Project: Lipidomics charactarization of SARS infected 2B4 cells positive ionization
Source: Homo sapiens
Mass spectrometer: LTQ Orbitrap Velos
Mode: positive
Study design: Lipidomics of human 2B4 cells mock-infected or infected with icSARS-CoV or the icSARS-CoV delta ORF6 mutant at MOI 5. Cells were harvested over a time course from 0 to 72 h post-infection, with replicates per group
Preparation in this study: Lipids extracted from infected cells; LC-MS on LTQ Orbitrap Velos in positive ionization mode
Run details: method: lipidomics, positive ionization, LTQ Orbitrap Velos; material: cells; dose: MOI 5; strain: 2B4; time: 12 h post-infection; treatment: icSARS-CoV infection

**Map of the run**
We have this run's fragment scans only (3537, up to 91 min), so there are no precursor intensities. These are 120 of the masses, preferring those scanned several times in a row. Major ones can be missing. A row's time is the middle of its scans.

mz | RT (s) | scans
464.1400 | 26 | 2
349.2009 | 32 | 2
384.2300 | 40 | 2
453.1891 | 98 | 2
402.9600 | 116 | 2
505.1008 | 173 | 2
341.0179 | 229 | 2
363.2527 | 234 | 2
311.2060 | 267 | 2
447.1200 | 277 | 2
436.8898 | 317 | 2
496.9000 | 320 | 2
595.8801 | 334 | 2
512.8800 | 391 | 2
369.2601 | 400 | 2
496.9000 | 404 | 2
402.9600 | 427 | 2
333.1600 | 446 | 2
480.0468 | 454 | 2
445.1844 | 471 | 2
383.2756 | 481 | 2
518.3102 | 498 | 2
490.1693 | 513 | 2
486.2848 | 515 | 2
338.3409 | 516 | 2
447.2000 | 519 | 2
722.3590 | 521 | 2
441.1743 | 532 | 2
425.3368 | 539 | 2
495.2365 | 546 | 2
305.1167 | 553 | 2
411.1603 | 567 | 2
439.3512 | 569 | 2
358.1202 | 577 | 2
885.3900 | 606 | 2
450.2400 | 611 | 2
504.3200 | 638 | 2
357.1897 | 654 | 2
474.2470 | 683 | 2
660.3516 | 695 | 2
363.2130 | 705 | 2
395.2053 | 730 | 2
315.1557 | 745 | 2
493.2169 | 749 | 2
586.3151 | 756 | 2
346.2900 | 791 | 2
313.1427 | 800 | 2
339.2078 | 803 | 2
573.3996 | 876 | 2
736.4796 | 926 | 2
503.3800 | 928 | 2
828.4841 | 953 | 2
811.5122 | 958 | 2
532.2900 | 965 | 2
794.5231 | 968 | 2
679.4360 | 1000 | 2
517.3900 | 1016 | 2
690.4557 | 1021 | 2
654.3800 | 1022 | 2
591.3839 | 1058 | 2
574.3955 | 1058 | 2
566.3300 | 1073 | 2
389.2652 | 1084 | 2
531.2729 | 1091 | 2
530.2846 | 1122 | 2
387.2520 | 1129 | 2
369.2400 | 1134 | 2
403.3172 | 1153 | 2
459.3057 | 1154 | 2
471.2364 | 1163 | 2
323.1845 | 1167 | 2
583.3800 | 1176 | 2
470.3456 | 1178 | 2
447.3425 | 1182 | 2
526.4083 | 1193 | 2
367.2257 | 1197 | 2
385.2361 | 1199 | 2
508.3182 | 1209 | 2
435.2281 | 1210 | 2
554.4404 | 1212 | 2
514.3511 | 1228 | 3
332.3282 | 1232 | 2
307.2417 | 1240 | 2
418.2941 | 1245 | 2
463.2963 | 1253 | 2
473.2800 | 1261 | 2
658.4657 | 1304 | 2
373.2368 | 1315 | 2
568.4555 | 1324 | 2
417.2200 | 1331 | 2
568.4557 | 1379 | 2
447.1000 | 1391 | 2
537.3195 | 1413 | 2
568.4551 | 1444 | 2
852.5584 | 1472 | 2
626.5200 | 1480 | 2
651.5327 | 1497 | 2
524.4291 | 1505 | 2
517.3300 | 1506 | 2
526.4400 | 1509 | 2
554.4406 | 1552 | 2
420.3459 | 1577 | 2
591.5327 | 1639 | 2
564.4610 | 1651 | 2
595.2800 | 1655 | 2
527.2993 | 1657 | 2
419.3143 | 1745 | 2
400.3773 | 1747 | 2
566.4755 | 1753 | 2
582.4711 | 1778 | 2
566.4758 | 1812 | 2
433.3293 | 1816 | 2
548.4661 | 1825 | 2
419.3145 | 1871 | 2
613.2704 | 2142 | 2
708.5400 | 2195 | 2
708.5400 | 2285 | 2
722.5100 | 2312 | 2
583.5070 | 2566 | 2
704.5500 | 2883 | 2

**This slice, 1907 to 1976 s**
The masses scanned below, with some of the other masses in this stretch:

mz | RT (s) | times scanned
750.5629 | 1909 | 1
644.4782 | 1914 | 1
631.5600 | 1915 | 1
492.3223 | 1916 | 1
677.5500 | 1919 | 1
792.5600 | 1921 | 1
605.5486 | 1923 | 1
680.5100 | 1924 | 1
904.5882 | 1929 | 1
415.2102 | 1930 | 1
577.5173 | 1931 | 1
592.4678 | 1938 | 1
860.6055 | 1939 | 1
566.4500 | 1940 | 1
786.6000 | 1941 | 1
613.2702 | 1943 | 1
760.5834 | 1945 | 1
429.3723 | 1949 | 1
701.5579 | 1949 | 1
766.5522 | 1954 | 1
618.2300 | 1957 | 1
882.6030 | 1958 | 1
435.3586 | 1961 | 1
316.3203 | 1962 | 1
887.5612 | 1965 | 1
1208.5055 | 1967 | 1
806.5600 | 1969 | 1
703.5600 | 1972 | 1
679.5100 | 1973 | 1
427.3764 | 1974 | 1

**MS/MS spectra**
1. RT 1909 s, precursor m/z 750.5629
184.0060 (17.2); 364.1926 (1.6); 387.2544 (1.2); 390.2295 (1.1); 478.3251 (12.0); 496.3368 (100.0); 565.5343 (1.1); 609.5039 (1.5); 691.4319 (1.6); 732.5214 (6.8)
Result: Tentatively the lipid PC 32:0;O (C40H80NO9P, [M+H]+). This scan alone may not settle the call. Confidence 0.68.
Assigned peaks: 478.3251 C24H49NO6P+; 496.3368 C24H51NO7P+

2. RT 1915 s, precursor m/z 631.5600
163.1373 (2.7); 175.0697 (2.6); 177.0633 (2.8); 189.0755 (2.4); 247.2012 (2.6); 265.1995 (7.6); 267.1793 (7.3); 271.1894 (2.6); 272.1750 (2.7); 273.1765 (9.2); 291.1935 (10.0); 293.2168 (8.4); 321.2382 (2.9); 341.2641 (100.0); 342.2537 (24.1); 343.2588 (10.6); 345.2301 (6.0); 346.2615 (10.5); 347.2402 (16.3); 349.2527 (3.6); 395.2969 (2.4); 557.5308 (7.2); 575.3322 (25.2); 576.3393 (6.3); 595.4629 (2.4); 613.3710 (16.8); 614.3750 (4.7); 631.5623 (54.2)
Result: Ion formula probably C41H75O4+. This scan alone may not settle the call. Much of the strong signal is not assigned to this ion.

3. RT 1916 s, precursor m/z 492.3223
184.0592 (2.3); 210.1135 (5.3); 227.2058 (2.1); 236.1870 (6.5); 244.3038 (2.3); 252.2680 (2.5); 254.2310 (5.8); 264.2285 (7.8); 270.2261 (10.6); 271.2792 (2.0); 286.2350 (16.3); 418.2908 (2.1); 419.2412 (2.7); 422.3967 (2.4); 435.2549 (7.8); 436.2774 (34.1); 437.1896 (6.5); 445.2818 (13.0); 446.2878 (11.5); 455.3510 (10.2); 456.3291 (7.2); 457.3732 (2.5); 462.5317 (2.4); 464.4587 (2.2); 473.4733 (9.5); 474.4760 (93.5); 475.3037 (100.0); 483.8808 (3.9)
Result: The ion is C28H47NO4P+. This ion alone may not settle the call. Much of the strong signal is not assigned to this ion.

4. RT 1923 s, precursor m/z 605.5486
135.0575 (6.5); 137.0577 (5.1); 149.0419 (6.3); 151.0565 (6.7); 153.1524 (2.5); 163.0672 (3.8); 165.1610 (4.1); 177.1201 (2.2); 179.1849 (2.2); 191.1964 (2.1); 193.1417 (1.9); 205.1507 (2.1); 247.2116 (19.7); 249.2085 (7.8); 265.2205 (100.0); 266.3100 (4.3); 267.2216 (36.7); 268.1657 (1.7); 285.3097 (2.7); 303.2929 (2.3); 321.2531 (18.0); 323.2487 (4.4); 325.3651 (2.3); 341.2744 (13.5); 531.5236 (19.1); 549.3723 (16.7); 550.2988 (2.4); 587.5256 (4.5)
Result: The ion is C39H73O4+. This scan alone may not settle the call.

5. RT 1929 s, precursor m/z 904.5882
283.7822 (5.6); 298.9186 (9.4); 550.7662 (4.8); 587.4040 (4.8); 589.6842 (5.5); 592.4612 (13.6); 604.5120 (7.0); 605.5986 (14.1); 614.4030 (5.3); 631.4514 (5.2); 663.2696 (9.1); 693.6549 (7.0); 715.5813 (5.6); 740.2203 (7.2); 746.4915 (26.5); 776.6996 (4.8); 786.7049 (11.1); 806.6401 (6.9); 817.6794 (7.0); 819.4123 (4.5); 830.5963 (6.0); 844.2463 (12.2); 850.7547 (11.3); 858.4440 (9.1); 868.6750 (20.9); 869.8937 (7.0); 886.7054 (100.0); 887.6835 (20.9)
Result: Ion formula probably C47H87NO13P+. Much of the strong signal is not assigned to this ion.

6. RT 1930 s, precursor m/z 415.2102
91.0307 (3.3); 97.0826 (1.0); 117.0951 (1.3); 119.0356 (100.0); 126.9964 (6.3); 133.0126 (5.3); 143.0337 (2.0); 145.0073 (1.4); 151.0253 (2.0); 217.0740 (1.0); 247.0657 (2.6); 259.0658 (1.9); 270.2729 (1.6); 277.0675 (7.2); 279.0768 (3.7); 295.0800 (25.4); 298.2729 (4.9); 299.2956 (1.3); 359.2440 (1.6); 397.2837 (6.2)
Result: Ion formula probably C24H31O6+. This scan alone may not settle the call. Much of the strong signal is not assigned to this ion.

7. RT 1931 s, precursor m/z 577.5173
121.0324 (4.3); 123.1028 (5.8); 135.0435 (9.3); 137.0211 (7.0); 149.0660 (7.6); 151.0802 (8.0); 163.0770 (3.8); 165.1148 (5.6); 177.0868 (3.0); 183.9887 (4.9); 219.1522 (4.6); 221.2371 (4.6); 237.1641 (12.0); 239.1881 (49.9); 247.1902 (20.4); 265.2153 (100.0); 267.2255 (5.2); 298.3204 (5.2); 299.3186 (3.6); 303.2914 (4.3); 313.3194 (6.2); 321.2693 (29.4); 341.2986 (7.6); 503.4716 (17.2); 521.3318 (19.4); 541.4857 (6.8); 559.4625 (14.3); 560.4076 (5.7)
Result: Ion formula probably C37H69O4+. This scan alone may not settle the call. Confidence 0.80.
Assigned peaks: 135.0435 C8H7O2+; 237.1641 C18H21+; 247.1902 C13H27O4+; 265.2153 C17H29O2+

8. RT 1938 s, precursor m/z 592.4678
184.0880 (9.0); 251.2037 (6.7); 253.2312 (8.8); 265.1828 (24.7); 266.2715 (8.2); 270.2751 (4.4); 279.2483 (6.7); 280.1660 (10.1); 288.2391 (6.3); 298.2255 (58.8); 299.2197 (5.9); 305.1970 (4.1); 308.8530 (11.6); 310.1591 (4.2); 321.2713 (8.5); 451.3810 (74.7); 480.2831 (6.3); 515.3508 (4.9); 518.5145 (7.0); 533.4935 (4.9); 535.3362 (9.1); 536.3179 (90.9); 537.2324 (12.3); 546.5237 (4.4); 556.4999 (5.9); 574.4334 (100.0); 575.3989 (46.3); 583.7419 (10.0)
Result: The ion is C32H67NO6P+. This scan alone may not settle the call.

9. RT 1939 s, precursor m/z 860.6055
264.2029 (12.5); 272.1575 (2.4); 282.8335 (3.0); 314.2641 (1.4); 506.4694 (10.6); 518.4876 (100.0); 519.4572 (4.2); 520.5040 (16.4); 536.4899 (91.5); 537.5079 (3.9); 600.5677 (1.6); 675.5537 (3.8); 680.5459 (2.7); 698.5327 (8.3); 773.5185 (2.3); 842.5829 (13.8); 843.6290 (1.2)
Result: The ion is C46H86NO13+. This scan alone may not settle the call.

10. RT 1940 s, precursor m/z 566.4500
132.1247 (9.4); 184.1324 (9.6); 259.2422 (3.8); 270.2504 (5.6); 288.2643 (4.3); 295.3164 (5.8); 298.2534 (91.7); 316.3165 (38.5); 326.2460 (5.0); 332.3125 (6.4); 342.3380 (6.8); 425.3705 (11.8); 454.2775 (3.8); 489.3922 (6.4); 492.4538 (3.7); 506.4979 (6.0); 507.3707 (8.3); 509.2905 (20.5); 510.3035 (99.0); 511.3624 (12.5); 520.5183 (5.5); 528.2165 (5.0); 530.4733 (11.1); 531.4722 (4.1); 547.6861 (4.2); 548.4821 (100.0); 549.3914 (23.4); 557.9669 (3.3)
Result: Ion formula probably C30H65NO6P+. This scan alone may not settle the call.

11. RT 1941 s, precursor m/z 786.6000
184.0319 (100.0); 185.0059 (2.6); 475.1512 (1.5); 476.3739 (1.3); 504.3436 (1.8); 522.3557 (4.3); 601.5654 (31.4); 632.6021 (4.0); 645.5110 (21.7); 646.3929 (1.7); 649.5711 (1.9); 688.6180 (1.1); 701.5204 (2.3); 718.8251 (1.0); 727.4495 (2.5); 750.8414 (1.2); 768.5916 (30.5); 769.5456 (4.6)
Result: The ion is C44H85NO8P+. This scan alone may not settle the call. Confidence 0.92.
Assigned peaks: 522.3557 C26H53NO7P+; 601.5654 C37H78O3P+; 768.5916 C44H83NO7P+

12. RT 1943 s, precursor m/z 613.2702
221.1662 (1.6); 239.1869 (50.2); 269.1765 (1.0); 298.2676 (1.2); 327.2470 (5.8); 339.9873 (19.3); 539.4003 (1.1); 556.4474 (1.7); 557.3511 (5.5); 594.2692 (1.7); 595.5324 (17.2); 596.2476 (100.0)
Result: Tentative formulas, best first: C33H39F2N2O7+, score 0.22; C30H40F3N2O8+, score 0.14. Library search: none.

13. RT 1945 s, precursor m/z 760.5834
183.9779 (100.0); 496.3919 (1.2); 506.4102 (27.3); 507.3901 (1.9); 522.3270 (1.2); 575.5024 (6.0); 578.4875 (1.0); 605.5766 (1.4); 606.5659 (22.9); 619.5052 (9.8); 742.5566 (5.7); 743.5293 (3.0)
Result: Probably PC 34:1, C42H83NO8P, as [M]+. Confidence 0.74.
Assigned peaks: 575.5024 C37H67O4+; 619.5052 C35H72O6P+

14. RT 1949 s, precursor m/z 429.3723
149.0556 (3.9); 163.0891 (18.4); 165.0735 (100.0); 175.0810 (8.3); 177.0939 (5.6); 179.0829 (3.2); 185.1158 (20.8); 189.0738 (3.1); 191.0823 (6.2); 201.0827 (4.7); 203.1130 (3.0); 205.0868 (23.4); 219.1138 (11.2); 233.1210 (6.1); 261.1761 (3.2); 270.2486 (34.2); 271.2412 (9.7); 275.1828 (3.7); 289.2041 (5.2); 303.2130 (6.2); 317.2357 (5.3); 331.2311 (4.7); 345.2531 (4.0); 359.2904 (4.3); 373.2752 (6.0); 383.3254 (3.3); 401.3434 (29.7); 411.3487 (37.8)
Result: Ion formula probably C29H49O2+. This scan alone may not settle the call. Much of the strong signal is not assigned to this ion.

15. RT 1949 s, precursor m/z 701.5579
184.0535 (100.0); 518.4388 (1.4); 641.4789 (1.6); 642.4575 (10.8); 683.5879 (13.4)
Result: Ion formula probably C39H78N2O6P+. This scan alone may not settle the call.

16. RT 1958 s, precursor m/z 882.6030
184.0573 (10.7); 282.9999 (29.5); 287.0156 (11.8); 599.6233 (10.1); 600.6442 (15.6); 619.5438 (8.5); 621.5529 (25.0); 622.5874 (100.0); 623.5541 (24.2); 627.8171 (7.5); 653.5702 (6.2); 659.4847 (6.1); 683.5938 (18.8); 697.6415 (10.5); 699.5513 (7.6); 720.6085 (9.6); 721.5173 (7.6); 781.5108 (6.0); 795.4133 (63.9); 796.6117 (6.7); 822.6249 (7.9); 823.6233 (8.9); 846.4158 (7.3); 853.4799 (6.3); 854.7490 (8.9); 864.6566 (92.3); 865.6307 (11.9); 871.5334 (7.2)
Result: Probably PI 36:1, C45H85O13P, as [M+NH4]+. This ion alone may not settle the call. Confidence 0.79.
Assigned peaks: 282.9999 C11H8O7P+; 287.0156 C7H12O10P+; 600.6442 C42H82N+; 623.5541 C39H76O3P+; 653.5702 C40H77O6+; 659.4847 C33H72O10P+; 721.5173 C42H74O7P+

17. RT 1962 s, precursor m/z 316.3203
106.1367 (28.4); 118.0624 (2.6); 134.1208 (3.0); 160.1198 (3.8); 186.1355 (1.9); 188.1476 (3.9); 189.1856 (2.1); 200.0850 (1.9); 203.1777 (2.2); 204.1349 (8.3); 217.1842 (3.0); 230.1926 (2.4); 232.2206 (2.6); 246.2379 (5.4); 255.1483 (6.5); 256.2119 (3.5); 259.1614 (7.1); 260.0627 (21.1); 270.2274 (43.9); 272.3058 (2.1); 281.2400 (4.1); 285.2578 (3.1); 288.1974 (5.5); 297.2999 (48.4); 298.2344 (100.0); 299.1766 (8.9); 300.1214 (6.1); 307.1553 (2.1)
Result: Ion formula probably C19H42NO2+.

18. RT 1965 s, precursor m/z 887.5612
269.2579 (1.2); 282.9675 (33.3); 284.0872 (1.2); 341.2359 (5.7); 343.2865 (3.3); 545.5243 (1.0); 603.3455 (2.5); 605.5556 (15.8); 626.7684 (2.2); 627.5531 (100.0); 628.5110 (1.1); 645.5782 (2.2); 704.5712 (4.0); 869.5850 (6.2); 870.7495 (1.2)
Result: C47H84O13P+; most likely C47H83O13P as [M+H]+. No structure assigned. This scan alone may not settle the call. Confidence 0.78.

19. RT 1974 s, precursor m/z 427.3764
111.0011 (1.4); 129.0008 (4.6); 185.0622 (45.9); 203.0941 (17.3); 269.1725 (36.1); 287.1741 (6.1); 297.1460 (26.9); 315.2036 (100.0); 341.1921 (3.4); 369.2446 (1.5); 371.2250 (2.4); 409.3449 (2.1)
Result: The ion is C26H51O4+. This scan alone may not settle the call. Much of the strong signal is not assigned to this ion.

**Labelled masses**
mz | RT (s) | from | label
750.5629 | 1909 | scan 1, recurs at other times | tentatively PC 32:0;O, C40H80NO9P [M+H]+ (perhaps background, or a peak's tail)
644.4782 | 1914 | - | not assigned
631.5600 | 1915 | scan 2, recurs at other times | tentatively C41H75O4+ (the spectrum may be mixed) (perhaps background, or a peak's tail)
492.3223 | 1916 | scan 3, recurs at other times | probably C28H47NO4P+ (the spectrum may be mixed) (perhaps background, or a peak's tail)
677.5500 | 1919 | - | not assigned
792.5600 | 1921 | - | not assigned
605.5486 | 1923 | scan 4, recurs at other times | probably C39H73O4+ (perhaps background, or a peak's tail)
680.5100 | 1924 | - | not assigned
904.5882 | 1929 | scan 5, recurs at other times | tentatively C47H87NO13P+ (the spectrum may be mixed) (perhaps background, or a peak's tail)
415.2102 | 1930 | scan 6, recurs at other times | tentatively C24H31O6+ (the spectrum may be mixed) (perhaps background, or a peak's tail)
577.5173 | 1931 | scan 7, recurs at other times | tentatively C37H69O4+ (perhaps background, or a peak's tail)
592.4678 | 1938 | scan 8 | probably C32H67NO6P+
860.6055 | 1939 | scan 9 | probably C46H86NO13+
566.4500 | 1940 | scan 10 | tentatively C30H65NO6P+
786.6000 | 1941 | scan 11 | probably C44H85NO8P+
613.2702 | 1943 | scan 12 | not assigned
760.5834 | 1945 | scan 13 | likely PC 34:1, C42H83NO8P [M]+
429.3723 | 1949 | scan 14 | tentatively C29H49O2+ (the spectrum may be mixed)
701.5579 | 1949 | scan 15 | tentatively C39H78N2O6P+
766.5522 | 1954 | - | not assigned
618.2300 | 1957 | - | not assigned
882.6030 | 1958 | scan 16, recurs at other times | likely PI 36:1, C45H85O13P [M+NH4]+ (perhaps background, or a peak's tail)
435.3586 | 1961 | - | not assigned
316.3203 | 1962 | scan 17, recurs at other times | tentatively C19H42NO2+ (perhaps background, or a peak's tail)
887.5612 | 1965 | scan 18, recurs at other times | probably C47H83O13P [M+H]+ (perhaps background, or a peak's tail)
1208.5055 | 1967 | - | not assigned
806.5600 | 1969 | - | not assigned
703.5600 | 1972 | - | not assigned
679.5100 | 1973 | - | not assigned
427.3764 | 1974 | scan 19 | probably C26H51O4+ (the spectrum may be mixed)